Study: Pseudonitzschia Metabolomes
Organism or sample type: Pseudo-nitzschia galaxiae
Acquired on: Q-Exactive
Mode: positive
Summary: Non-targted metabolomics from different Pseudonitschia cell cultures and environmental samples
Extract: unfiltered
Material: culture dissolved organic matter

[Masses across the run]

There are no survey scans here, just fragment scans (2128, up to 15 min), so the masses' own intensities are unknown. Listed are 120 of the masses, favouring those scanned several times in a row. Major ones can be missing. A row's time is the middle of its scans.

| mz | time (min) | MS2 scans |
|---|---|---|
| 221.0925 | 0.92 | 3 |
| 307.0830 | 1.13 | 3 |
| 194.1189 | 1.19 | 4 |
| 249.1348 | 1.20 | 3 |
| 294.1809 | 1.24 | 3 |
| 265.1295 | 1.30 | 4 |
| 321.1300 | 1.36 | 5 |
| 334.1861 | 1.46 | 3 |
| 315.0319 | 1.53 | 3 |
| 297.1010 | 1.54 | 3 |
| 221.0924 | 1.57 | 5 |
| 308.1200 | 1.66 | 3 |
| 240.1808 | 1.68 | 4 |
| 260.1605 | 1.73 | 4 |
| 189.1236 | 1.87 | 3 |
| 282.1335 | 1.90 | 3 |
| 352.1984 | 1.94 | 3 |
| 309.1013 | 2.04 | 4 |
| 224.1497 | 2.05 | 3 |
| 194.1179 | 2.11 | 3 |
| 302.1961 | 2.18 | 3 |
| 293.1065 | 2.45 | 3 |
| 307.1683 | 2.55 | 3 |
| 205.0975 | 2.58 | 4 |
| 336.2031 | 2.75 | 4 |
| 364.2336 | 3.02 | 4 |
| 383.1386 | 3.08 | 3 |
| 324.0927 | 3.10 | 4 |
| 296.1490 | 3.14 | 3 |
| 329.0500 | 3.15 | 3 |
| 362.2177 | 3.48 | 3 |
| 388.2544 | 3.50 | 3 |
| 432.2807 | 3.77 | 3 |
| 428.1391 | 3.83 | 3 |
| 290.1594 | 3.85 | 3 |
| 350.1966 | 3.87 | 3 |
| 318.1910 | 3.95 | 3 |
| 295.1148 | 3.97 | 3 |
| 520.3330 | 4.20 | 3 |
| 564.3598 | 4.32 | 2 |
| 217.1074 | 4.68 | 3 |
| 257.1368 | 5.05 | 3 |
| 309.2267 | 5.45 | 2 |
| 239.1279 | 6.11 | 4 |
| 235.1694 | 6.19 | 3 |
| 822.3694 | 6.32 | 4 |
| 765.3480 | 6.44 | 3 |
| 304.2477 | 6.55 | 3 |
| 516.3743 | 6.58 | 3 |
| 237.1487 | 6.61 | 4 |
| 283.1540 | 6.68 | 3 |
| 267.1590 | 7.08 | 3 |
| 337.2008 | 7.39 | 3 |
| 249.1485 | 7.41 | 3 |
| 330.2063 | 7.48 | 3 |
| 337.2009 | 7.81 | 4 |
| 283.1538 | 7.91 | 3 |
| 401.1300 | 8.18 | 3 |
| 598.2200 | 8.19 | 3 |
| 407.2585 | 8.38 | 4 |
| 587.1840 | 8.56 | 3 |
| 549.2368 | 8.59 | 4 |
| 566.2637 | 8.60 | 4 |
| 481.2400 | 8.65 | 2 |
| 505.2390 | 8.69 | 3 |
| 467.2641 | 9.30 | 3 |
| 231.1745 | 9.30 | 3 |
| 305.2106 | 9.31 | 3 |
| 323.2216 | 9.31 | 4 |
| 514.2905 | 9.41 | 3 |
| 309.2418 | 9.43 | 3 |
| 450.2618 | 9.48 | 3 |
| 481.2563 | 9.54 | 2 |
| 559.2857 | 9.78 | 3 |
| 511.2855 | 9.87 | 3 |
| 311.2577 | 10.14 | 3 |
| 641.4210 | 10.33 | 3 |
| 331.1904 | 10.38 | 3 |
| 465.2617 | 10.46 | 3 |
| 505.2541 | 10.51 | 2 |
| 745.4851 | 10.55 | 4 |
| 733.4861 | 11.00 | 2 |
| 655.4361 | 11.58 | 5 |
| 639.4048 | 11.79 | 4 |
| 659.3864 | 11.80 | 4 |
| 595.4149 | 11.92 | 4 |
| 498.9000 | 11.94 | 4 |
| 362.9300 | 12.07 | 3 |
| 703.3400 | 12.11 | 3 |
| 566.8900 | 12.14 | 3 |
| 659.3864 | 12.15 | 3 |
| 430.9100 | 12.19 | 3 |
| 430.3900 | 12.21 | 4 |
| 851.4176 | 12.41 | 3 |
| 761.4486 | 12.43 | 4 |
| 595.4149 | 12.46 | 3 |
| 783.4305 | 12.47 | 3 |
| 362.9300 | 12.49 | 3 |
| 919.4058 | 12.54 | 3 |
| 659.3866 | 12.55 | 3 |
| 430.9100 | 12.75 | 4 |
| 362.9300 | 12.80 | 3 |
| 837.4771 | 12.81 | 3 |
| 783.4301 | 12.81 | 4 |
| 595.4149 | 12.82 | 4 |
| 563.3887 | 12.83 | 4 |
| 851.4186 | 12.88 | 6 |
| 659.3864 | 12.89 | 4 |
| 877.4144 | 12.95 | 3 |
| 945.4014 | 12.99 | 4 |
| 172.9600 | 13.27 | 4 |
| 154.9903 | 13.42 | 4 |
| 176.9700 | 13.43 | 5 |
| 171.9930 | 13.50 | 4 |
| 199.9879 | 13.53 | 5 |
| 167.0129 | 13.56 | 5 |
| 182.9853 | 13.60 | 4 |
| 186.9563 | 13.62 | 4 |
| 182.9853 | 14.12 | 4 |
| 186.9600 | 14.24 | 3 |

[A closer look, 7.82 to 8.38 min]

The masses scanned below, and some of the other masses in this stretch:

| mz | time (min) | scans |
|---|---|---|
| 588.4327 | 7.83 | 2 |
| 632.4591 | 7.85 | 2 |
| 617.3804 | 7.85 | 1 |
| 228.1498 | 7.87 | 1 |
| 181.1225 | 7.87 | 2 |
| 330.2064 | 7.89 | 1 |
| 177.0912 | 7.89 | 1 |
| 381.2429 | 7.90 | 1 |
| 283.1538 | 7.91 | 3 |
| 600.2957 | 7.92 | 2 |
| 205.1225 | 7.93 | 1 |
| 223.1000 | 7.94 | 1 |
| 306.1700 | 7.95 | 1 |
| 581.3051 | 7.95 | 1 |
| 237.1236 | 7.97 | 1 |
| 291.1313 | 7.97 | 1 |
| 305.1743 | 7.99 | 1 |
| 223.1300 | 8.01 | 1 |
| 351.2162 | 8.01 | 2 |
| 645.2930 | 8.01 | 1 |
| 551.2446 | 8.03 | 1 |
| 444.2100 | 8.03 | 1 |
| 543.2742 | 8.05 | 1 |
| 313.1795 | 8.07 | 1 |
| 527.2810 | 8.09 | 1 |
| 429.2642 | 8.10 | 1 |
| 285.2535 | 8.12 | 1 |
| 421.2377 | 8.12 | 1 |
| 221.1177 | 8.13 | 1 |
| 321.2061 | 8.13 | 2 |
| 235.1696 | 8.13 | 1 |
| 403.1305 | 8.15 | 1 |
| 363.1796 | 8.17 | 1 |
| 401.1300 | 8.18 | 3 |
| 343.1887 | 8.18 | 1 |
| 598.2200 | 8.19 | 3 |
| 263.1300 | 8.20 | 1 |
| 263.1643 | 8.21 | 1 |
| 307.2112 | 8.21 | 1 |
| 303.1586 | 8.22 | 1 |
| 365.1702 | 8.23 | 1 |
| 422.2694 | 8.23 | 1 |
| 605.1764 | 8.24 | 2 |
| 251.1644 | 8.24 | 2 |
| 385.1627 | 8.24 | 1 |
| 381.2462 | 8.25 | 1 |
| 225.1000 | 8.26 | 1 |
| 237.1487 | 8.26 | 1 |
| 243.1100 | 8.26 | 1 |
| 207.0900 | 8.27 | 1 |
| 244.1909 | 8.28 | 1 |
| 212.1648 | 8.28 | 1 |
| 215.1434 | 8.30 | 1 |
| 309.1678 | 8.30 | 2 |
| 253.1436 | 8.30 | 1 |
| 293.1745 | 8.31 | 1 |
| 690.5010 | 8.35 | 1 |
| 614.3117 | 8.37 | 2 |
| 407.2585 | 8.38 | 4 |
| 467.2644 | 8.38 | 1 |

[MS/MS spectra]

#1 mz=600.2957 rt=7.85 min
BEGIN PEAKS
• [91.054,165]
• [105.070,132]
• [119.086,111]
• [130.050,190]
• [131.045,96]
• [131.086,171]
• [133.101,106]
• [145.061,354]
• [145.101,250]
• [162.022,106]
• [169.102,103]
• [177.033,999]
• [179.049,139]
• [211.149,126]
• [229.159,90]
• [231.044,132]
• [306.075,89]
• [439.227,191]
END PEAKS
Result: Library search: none. Candidate ion formulas, none certain: C28H46N3O9S+, score 0.60. Under C28H46N3O9S+: assigned product ions: 439.227 C22H35N2O5S+, 306.075 C10H16N3O6S+, 229.159 C16H21O+, 211.149 C16H19+, 169.102 C13H13+, 162.022 C5H8NO3S+, 145.101 C11H13+, 145.061 C5H9N2O3+, 133.101 C10H13+, 131.086 C10H11+, 131.045 C4H7N2O3+, 130.050 C5H8NO3+, 119.086 C9H11+, 105.070 C8H9+, 91.054 C7H7+.

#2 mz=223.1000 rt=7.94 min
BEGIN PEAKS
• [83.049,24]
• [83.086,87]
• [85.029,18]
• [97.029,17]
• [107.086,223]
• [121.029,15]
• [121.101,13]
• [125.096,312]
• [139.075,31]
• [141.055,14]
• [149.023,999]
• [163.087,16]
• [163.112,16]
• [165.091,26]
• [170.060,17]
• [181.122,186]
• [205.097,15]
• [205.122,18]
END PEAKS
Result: Ion formula probably C9H19O4S+. The call may need more than this one scan. Some main peaks are unassigned, so the spectrum may be mixed.

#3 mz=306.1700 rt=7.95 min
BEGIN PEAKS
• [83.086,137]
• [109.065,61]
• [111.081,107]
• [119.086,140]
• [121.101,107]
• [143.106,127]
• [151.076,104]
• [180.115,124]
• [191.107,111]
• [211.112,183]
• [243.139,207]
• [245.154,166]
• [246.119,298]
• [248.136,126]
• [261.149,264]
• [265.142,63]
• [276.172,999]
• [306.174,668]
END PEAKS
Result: Ion formula probably C17H24NO4+.
Peak formulas, by exact mass: 306.174 precursor; 261.149 C16H21O3+ (loss of CH3NO); 245.154 C16H21O2+ (loss of CH3NO2); 243.139 C16H19O2+ (loss of CH5NO2); 211.112 C15H15O+; 191.107 C12H15O2+; 180.115 C11H16O2+•; 151.076 C9H11O2+; 143.106 C8H15O2+; 121.101 C9H13+; 119.086 C9H11+; 111.081 C7H11O+; 109.065 C7H9O+; 83.086 C6H11+

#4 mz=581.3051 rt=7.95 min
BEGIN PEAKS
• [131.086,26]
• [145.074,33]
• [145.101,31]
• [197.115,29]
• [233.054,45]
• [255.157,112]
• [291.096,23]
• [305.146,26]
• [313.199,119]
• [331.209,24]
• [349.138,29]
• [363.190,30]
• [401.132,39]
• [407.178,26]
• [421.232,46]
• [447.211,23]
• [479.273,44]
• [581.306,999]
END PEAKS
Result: Ion formula probably C27H46N2NaO10+.
Peak formulas, by exact mass: 581.306 precursor; 479.273 C23H40N2NaO7+; 447.211 C21H32N2NaO7+; 421.232 C20H34N2NaO6+; 407.178 C18H28N2NaO7+; 401.132 C17H23NO10+•; 363.190 C17H28N2NaO5+; 349.138 C15H22N2NaO6+; 331.209 C15H32NaO6+; 313.199 C15H30NaO5+; 291.096 C12H16N2NaO5+; 255.157 C12H24NaO4+; 233.054 C9H10N2NaO4+; 197.115 C9H18NaO3+; 145.101 C11H13+; 145.074 C7H10N2Na+; 131.086 C10H11+

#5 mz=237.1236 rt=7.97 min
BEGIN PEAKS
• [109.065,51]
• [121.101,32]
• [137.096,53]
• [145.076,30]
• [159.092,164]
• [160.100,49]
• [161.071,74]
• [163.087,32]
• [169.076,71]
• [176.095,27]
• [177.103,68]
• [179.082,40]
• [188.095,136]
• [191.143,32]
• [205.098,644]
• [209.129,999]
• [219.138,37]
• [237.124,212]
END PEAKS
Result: C12H17N2O3+; most likely C12H16N2O3 as [M+H]+. No structure assigned.
Possible structures for C12H16N2O3 [M+H]+ (probability): COCCN(C)c1ccc2c(c1)NC(=O)C2O: 0.07; 8-methoxy-4-(2-methoxyethyl)-1,3-dihydroquinoxalin-2-one, COCCN1CC(=O)Nc2c(OC)cccc21: 0.03; other: 0.90
Peak formulas, by exact mass: 237.124 precursor; 209.129 C11H17N2O2+ (loss of CO); 205.098 C11H13N2O2+ (loss of CH4O); 188.095 C11H12N2O+•; 177.103 C10H13N2O+ (loss of C2H4O2); 169.076 C11H9N2+; 161.071 C9H9N2O+ (loss of C3H8O2); 159.092 C10H11N2+ (loss of C2H6O3); 137.096 C9H13O+; 109.065 C7H9O+

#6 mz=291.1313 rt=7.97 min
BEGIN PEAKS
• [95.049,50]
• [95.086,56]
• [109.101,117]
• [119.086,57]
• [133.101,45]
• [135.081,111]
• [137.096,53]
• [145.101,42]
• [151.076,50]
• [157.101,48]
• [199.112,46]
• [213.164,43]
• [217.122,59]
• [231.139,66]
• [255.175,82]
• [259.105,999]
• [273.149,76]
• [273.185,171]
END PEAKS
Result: Ion formula probably C13H20N2NaO4+. The call may need more than this one scan.
Peak formulas, by exact mass: 259.105 C12H16N2NaO3+ (loss of CH4O); 157.101 C12H13+; 151.076 C9H11O2+; 145.101 C11H13+; 137.096 C9H13O+; 135.081 C9H11O+; 133.101 C10H13+; 119.086 C9H11+; 109.101 C8H13+; 95.086 C7H11+; 95.049 C6H7O+

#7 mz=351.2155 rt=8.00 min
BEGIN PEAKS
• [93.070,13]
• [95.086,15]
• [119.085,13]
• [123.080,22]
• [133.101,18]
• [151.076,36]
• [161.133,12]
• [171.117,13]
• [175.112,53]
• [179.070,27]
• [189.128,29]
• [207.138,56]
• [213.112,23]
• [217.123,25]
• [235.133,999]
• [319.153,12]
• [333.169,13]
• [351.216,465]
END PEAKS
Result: C20H31O5+; most likely C20H30O5 as [M+H]+. No structure assigned.
Peak formulas, by exact mass: 351.216 precursor; 235.133 C14H19O3+; 207.138 C13H19O2+; 175.112 C12H15O+

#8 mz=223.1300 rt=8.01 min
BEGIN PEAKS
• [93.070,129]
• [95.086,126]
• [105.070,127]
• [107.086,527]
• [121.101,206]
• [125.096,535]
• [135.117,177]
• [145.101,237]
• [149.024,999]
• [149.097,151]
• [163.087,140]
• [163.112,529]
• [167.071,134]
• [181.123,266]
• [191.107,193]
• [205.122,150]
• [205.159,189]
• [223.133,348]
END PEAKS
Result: Composition C13H19O3+; not identified further.
Peak formulas, by exact mass: 223.133 precursor; 205.122 C13H17O2+ (loss of H2O); 191.107 C12H15O2+ (loss of CH4O); 181.123 C11H17O2+ (loss of C2H2O); 167.071 C9H11O3+ (loss of C4H8); 163.112 C11H15O+ (loss of C2H4O2); 149.097 C10H13O+ (loss of C3H6O2); 145.101 C11H13+ (loss of C2H6O3); 135.117 C10H15+ (loss of C3H4O3); 125.096 C8H13O+ (loss of C5H6O2); 121.101 C9H13+; 107.086 C8H11+; 105.070 C8H9+; 95.086 C7H11+; 93.070 C7H9+

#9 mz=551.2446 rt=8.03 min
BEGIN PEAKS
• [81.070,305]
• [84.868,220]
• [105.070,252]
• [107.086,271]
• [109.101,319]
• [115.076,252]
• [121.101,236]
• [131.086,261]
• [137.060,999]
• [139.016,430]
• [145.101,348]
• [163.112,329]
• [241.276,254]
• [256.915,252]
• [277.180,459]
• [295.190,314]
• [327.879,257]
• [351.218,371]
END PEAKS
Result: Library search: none. Formula: undetermined. Small ions: 163.112 C11H15O+, 145.101 C11H13+, 137.060 C8H9O2+, 121.101 C9H13+, 115.076 C6H11O2+, 109.101 C8H13+, 107.086 C8H11+, 105.070 C8H9+, 81.070 C6H9+.

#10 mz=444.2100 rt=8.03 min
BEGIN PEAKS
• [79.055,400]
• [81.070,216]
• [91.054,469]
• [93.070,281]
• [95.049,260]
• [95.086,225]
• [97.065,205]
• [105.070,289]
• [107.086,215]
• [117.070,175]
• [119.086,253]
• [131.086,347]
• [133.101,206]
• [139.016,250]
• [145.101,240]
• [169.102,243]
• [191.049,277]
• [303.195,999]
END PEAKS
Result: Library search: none. Formula: undetermined. Small ions: 169.102 C13H13+, 145.101 C11H13+, 133.101 C10H13+, 131.086 C10H11+, 119.086 C9H11+, 117.070 C9H9+, 107.086 C8H11+, 105.070 C8H9+, 97.065 C6H9O+, 95.086 C7H11+, 95.049 C6H7O+, 93.070 C7H9+, 91.054 C7H7+, 81.070 C6H9+, 79.055 C6H7+. Possible markers: 91.054 (benzyl or tropylium).

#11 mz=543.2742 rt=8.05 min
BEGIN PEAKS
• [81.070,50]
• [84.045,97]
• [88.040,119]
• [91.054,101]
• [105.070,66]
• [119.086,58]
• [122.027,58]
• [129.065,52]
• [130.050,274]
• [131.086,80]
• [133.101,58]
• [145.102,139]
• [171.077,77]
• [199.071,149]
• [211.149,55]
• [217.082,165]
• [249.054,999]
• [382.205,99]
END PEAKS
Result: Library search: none. Candidate ion formulas, none certain: C26H43N2O8S+, score 0.71. Under C26H43N2O8S+: peaks explained: 382.205 C20H32NO4S+, 217.082 C8H13N2O5+, 211.149 C16H19+, 199.071 C8H11N2O4+, 171.077 C7H11N2O3+, 145.102 C11H13+, 133.101 C10H13+, 131.086 C10H11+, 130.050 C5H8NO3+, 129.065 C5H9N2O2+, 122.027 C3H8NO2S+, 119.086 C9H11+, 105.070 C8H9+, 91.054 C7H7+, 88.040 C3H6NO2+, 84.045 C4H6NO+, 81.070 C6H9+.

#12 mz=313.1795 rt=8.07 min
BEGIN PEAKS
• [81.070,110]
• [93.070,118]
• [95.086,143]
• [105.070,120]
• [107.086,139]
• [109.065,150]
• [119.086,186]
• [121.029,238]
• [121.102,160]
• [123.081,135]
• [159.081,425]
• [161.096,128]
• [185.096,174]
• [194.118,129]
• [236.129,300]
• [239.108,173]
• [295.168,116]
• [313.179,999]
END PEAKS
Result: Ion formula probably C20H25O3+.
Peak formulas, by exact mass: 313.179 precursor; 185.096 C13H13O+; 161.096 C11H13O+; 159.081 C11H11O+; 123.081 C8H11O+; 121.102 C9H13+; 121.029 C7H5O2+; 119.086 C9H11+; 109.065 C7H9O+; 107.086 C8H11+; 105.070 C8H9+; 95.086 C7H11+; 93.070 C7H9+; 81.070 C6H9+

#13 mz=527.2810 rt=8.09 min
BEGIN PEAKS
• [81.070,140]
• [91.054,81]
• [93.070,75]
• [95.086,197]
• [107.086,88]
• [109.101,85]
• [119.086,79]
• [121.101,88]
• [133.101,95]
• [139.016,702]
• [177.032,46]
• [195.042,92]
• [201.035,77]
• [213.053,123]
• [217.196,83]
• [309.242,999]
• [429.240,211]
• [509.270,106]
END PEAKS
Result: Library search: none. Formula: undetermined. Small ions: 133.101 C10H13+, 121.101 C9H13+, 119.086 C9H11+, 109.101 C8H13+, 107.086 C8H11+, 95.086 C7H11+, 93.070 C7H9+, 91.054 C7H7+, 81.070 C6H9+.

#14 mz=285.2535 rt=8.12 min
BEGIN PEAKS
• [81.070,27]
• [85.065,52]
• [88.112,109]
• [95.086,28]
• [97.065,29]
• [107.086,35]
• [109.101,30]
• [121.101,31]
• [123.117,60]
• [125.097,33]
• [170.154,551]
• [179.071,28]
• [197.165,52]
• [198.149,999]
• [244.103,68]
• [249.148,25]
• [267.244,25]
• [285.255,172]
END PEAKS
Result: [M+H]+ of C16H32N2O2; best candidate, uncertain: N,N'-dipentylhexanediamide, CCCCCNC(=O)CCCCC(=O)NCCCCC.
Possible structures for C16H32N2O2 [M+H]+ (probability): N,N'-dipentylhexanediamide, CCCCCNC(=O)CCCCC(=O)NCCCCC: 0.56; N,N'-bis(3-methylbutyl)hexanediamide, CC(C)CCNC(=O)CCCCC(=O)NCCC(C)C: 0.06; other: 0.38
Peak formulas, by exact mass: 285.255 precursor; 198.149 C11H20NO2+ (loss of C5H13N); 197.165 C11H21N2O+ (loss of C5H12O); 170.154 C10H20NO+; 123.117 C9H15+; 88.112 C5H14N+; 85.065 C5H9O+

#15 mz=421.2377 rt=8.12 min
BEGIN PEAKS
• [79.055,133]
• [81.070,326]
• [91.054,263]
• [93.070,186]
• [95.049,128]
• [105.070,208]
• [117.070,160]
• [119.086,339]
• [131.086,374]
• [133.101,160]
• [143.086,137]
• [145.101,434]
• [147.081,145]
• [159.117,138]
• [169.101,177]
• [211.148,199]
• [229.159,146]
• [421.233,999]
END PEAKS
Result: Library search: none. Formula: undetermined. Small ions: 169.101 C13H13+, 159.117 C12H15+, 145.101 C11H13+, 143.086 C11H11+, 133.101 C10H13+, 131.086 C10H11+, 119.086 C9H11+, 117.070 C9H9+, 105.070 C8H9+, 95.049 C6H7O+, 93.070 C7H9+, 91.054 C7H7+, 81.070 C6H9+, 79.055 C6H7+. Possible markers: 91.054 (benzyl or tropylium).

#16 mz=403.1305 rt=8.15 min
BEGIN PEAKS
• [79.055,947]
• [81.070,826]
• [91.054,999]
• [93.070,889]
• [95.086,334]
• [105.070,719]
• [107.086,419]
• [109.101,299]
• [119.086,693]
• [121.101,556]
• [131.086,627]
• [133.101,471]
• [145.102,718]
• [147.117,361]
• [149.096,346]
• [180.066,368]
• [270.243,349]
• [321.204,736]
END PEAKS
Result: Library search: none. Formula: undetermined. Small ions: 149.096 C10H13O+, 147.117 C11H15+, 145.102 C11H13+, 133.101 C10H13+, 131.086 C10H11+, 121.101 C9H13+, 119.086 C9H11+, 109.101 C8H13+, 107.086 C8H11+, 105.070 C8H9+, 95.086 C7H11+, 93.070 C7H9+, 91.054 C7H7+, 81.070 C6H9+, 79.055 C6H7+. Possible markers: 91.054 (benzyl or tropylium).

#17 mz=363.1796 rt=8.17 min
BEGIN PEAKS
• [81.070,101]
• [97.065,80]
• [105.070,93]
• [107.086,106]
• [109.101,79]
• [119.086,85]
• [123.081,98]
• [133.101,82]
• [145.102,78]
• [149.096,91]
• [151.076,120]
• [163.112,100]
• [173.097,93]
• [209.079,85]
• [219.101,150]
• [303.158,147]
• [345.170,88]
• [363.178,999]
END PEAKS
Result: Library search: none. Formula: undetermined. Precursor loses H2O to 345.170. Small ions: 163.112 C11H15O+, 151.076 C9H11O2+, 149.096 C10H13O+, 145.102 C11H13+, 133.101 C10H13+, 123.081 C8H11O+, 119.086 C9H11+, 109.101 C8H13+, 107.086 C8H11+, 105.070 C8H9+, 97.065 C6H9O+, 81.070 C6H9+.

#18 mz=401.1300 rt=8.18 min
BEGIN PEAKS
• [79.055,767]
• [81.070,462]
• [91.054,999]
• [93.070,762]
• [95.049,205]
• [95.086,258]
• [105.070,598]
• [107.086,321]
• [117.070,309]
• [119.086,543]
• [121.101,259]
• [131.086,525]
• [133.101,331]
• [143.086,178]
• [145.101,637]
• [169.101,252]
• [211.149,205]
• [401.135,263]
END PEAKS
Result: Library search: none. Candidate ion formulas, none certain: C26H22ClO2+, score 0.48; C14H25O13+, score 0.30. Small ions: 169.101 C13H13+, 145.101 C11H13+, 143.086 C11H11+, 133.101 C10H13+, 131.086 C10H11+, 121.101 C9H13+, 119.086 C9H11+, 117.070 C9H9+, 107.086 C8H11+, 105.070 C8H9+, 95.086 C7H11+, 95.049 C6H7O+, 93.070 C7H9+, 91.054 C7H7+, 81.070 C6H9+, 79.055 C6H7+. Possible markers: 91.054 (benzyl or tropylium).

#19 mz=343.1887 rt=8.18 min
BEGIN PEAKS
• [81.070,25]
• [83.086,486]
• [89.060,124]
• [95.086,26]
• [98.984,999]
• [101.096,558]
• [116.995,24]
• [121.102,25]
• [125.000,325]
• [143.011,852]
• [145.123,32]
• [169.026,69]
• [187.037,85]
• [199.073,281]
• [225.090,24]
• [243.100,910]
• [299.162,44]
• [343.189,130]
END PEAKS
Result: [M+H]+ of C14H31O7P; best candidate, uncertain: bis(2-butoxyethyl) 2-hydroxyethyl phosphate, CCCCOCCOP(=O)(OCCO)OCCOCCCC.
Possible structures for C14H31O7P [M+H]+ (probability): bis(2-butoxyethyl) 2-hydroxyethyl phosphate, CCCCOCCOP(=O)(OCCO)OCCOCCCC: 0.63; CCCCOCCOCCOP(=O)(O)OCCOCCCC (in silico): 0.05; other: 0.32
Peak formulas, by exact mass: 343.189 precursor; 299.162 C12H28O6P+ (loss of C2H4O); 243.100 C8H20O6P+; 199.073 C6H16O5P+; 187.037 C4H12O6P+; 169.026 C4H10O5P+; 143.011 C2H8O5P+; 125.000 C2H6O4P+; 101.096 C6H13O+; 98.984 H4O4P+; 89.060 C4H9O2+; 83.086 C6H11+

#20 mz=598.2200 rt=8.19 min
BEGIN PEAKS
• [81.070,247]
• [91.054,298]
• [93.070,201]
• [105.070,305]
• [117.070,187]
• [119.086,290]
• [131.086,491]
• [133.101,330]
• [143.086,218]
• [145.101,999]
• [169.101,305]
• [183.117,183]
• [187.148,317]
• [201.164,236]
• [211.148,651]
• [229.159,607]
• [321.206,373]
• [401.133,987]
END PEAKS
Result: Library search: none. Candidate ion formulas, none certain: C31H37NO9P+, score 0.19. Small ions: 169.101 C13H13+, 145.101 C11H13+, 143.086 C11H11+, 133.101 C10H13+, 131.086 C10H11+, 119.086 C9H11+, 117.070 C9H9+, 105.070 C8H9+, 93.070 C7H9+, 91.054 C7H7+, 81.070 C6H9+. Possible markers: 91.054 (benzyl or tropylium).

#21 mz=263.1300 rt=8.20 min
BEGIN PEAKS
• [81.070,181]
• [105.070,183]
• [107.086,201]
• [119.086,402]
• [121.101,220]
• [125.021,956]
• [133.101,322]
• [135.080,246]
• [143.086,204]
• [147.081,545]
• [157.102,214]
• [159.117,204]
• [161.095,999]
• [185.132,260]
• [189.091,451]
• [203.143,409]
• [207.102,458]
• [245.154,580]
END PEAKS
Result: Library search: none. Formula: undetermined. Small ions: 159.117 C12H15+, 157.102 C12H13+, 143.086 C11H11+, 133.101 C10H13+, 121.101 C9H13+, 119.086 C9H11+, 107.086 C8H11+, 105.070 C8H9+, 81.070 C6H9+.

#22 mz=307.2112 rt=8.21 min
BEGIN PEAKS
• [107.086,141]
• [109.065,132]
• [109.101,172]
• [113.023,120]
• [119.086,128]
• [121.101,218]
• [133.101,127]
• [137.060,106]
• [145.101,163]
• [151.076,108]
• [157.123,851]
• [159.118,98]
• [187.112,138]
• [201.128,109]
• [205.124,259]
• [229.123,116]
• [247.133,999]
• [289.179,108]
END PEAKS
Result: Ion formula probably C15H31O6+. A better scan would help confirm this.
Peak formulas, by exact mass: 159.118 C12H15+; 157.123 C9H17O2+; 151.076 C9H11O2+; 145.101 C11H13+; 137.060 C8H9O2+; 133.101 C10H13+; 121.101 C9H13+; 119.086 C9H11+; 113.023 C5H5O3+; 109.101 C8H13+; 109.065 C7H9O+; 107.086 C8H11+

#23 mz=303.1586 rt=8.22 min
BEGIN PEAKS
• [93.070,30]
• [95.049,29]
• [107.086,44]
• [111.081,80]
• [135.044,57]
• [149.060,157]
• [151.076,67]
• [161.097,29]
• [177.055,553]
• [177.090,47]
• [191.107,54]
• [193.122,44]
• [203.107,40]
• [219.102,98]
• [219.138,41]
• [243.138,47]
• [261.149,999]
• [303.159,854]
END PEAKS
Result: Ion formula probably C18H23O4+. A better scan would help confirm this.
Peak formulas, by exact mass: 303.159 precursor; 261.149 C16H21O3+ (loss of C2H2O); 243.138 C16H19O2+ (loss of C2H4O2); 219.138 C14H19O2+ (loss of C4H4O2); 219.102 C13H15O3+ (loss of C5H8O); 203.107 C13H15O2+; 193.122 C12H17O2+; 191.107 C12H15O2+; 177.055 C10H9O3+; 151.076 C9H11O2+; 149.060 C9H9O2+; 135.044 C8H7O2+; 111.081 C7H11O+; 107.086 C8H11+

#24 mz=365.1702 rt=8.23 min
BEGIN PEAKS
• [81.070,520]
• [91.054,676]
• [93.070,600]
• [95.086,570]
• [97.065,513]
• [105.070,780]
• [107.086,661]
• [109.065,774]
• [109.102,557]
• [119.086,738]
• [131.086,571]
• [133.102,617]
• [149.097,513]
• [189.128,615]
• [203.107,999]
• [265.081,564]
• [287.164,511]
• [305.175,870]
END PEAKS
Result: Comes out with scan 19, and the two masses fit one molecule, C14H31O7P, as [M+H]+ there and [M+Na]+ here. Tentatively bis(2-butoxyethyl) 2-hydroxyethyl phosphate, CCCCOCCOP(=O)(OCCO)OCCOCCCC or a related isomer (C14H31O7P, [M+Na]+). Likely class: Organic phosphoric acids and derivatives. A better scan would help confirm this.
Possible structures for C14H31O7P [M+Na]+ (probability): bis(2-butoxyethyl) 2-hydroxyethyl phosphate, CCCCOCCOP(=O)(OCCO)OCCOCCCC: 0.32; other: 0.68
Peak formulas, by exact mass: 265.081 C8H19NaO6P+; 203.107 C13H15O2+; 189.128 C13H17O+; 149.097 C10H13O+; 133.102 C10H13+; 131.086 C10H11+; 119.086 C9H11+; 109.102 C8H13+; 109.065 C7H9O+; 107.086 C8H11+; 105.070 C8H9+; 97.065 C6H9O+; 95.086 C7H11+; 93.070 C7H9+; 91.054 C7H7+; 81.070 C6H9+

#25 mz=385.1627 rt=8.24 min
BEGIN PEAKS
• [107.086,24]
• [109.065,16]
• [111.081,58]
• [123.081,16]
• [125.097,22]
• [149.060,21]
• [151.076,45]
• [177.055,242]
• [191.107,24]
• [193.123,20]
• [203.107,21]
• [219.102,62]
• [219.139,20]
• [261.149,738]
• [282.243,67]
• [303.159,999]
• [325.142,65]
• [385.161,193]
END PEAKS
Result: C20H26NaO6+; most likely C20H26O6 as [M+Na]+. No structure assigned.
Peak formulas, by exact mass: 385.161 precursor; 325.142 C18H22NaO4+ (loss of C2H4O2); 303.159 C18H23O4+ (loss of C2H3NaO2); 261.149 C16H21O3+; 219.102 C13H15O3+; 177.055 C10H9O3+; 151.076 C9H11O2+; 111.081 C7H11O+

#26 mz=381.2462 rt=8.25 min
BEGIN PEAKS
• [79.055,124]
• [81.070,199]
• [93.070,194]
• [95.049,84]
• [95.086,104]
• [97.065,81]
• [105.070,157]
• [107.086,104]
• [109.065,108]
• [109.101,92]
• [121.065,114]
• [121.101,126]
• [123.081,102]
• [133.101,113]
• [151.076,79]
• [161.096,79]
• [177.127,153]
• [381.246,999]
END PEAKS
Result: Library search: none. Candidate ion formulas, none certain: C22H37O3S+, score 0.48. Small ions: 151.076 C9H11O2+, 133.101 C10H13+, 123.081 C8H11O+, 121.101 C9H13+, 121.065 C8H9O+, 109.101 C8H13+, 109.065 C7H9O+, 107.086 C8H11+, 105.070 C8H9+, 97.065 C6H9O+, 95.086 C7H11+, 95.049 C6H7O+, 93.070 C7H9+, 81.070 C6H9+, 79.055 C6H7+.

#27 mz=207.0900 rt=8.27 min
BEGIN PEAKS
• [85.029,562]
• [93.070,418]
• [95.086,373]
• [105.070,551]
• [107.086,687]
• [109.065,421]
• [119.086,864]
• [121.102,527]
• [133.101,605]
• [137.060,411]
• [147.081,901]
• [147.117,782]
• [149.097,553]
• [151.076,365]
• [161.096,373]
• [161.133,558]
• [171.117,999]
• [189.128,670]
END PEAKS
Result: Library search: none. Formula: undetermined. Small ions: 151.076 C9H11O2+, 149.097 C10H13O+, 137.060 C8H9O2+, 133.101 C10H13+, 105.070 C8H9+, 95.086 C7H11+, 85.029 C4H5O2+.

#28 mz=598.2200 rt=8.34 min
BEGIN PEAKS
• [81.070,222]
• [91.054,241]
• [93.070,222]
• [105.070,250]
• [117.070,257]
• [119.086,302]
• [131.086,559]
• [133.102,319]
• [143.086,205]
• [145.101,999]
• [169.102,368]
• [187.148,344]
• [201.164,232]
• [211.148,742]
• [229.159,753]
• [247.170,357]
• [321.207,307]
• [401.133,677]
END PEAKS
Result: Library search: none. Candidate ion formulas, none certain: C20H40NO19+, score 0.37; C31H37NO9P+, score 0.19. Small ions: 169.102 C13H13+, 145.101 C11H13+, 143.086 C11H11+, 133.102 C10H13+, 131.086 C10H11+, 119.086 C9H11+, 117.070 C9H9+, 105.070 C8H9+, 93.070 C7H9+, 91.054 C7H7+, 81.070 C6H9+. Possible markers: 91.054 (benzyl or tropylium).

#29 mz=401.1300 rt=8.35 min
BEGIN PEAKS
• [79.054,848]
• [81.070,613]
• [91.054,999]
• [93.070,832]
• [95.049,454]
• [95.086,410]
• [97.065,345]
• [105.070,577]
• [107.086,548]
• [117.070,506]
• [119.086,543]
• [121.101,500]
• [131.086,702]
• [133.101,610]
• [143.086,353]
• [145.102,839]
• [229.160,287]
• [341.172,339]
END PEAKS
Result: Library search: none. Candidate ion formulas, none certain: C14H25O13+, score 0.45; C24H18FN2O3+, score 0.22; C26H22ClO2+, score 0.14. Small ions: 145.102 C11H13+, 143.086 C11H11+, 133.101 C10H13+, 131.086 C10H11+, 121.101 C9H13+, 119.086 C9H11+, 117.070 C9H9+, 107.086 C8H11+, 105.070 C8H9+, 97.065 C6H9O+, 95.086 C7H11+, 95.049 C6H7O+, 93.070 C7H9+, 91.054 C7H7+, 81.070 C6H9+, 79.054 C6H7+. Possible markers: 91.054 (benzyl or tropylium).

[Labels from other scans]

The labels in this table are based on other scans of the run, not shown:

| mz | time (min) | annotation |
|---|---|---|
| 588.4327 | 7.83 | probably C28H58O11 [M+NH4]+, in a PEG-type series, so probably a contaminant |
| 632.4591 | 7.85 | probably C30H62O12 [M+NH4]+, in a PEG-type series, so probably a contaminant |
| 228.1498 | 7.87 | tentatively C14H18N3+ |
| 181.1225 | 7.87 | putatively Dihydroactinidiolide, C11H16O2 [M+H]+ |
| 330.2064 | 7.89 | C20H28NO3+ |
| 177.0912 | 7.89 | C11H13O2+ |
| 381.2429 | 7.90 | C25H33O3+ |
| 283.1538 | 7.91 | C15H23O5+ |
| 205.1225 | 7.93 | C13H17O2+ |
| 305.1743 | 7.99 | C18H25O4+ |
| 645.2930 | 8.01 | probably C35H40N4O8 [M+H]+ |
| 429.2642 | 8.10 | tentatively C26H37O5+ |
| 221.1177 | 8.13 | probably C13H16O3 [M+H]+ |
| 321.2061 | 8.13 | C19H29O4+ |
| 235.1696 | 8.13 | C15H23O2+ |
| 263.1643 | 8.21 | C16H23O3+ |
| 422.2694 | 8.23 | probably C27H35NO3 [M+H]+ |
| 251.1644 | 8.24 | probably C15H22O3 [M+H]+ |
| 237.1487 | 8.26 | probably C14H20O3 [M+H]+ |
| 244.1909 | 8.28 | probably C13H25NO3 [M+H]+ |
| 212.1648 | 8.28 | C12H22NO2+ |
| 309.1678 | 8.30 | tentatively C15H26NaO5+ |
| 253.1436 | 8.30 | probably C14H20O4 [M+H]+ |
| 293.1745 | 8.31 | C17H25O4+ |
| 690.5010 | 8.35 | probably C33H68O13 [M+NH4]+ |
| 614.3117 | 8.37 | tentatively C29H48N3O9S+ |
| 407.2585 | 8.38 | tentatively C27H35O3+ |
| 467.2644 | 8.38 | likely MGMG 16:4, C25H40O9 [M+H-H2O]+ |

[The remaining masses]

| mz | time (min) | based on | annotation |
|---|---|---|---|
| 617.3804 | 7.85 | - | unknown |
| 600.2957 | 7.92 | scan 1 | unknown |
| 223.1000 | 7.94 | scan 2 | tentatively C9H19O4S+ (the spectrum may be mixed) |
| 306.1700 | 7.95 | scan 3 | tentatively C17H24NO4+ |
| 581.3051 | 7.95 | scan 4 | tentatively C27H46N2NaO10+ |
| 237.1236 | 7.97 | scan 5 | probably C12H16N2O3 [M+H]+ |
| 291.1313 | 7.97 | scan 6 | tentatively C13H20N2NaO4+ |
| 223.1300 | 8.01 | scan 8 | C13H19O3+ |
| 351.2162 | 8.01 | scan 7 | probably C20H30O5 [M+H]+ |
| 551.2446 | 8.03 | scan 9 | unknown |
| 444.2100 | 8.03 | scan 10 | unknown |
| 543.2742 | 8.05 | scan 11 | unknown |
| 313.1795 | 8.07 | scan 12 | tentatively C20H25O3+ |
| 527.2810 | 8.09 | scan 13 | unknown |
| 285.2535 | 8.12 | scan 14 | tentatively N,N'-dipentylhexanediamide, C16H32N2O2 [M+H]+, usually a lab contaminant |
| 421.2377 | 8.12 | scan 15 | unknown |
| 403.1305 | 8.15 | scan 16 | unknown |
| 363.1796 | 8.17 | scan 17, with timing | probably [M+H]+ of the molecule that gives 385.1627 (C20H26O6) |
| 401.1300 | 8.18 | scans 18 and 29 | unknown |
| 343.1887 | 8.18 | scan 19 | tentatively bis(2-butoxyethyl) 2-hydroxyethyl phosphate, C14H31O7P [M+H]+, usually a lab contaminant |
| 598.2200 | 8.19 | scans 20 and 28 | unknown |
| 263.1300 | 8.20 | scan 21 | unknown |
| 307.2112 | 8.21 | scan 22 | tentatively C15H31O6+ |
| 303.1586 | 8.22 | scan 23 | tentatively C18H23O4+ |
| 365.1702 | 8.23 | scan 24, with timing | probably [M+Na]+ of the molecule that gives 343.1887 (tentatively bis(2-butoxyethyl) 2-hydroxyethyl phosphate), usually a lab contaminant |
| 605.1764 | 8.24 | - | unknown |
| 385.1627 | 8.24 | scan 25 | probably C20H26O6 [M+Na]+ |
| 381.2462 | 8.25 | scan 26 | unknown |
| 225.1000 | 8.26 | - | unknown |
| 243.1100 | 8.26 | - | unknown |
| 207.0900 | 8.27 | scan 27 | unknown |
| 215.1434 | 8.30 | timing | probably [M+H-2H2O]+ of the molecule that gives 251.1644 (C15H22O3) |

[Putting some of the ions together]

- At 8.18 min, 2 masses probably come from one molecule, tentatively bis(2-butoxyethyl) 2-hydroxyethyl phosphate (C14H31O7P), usually a lab contaminant: 343.1887 [M+H]+ and 365.1702 [M+Na]+.
- At 8.24 min, 2 masses probably come from one molecule, C15H22O3: 251.1644 [M+H]+ and 215.1434 [M+H-2H2O]+.
- At 8.24 min, 2 masses probably come from one molecule, C20H26O6: 385.1627 [M+Na]+ and 363.1796 [M+H]+.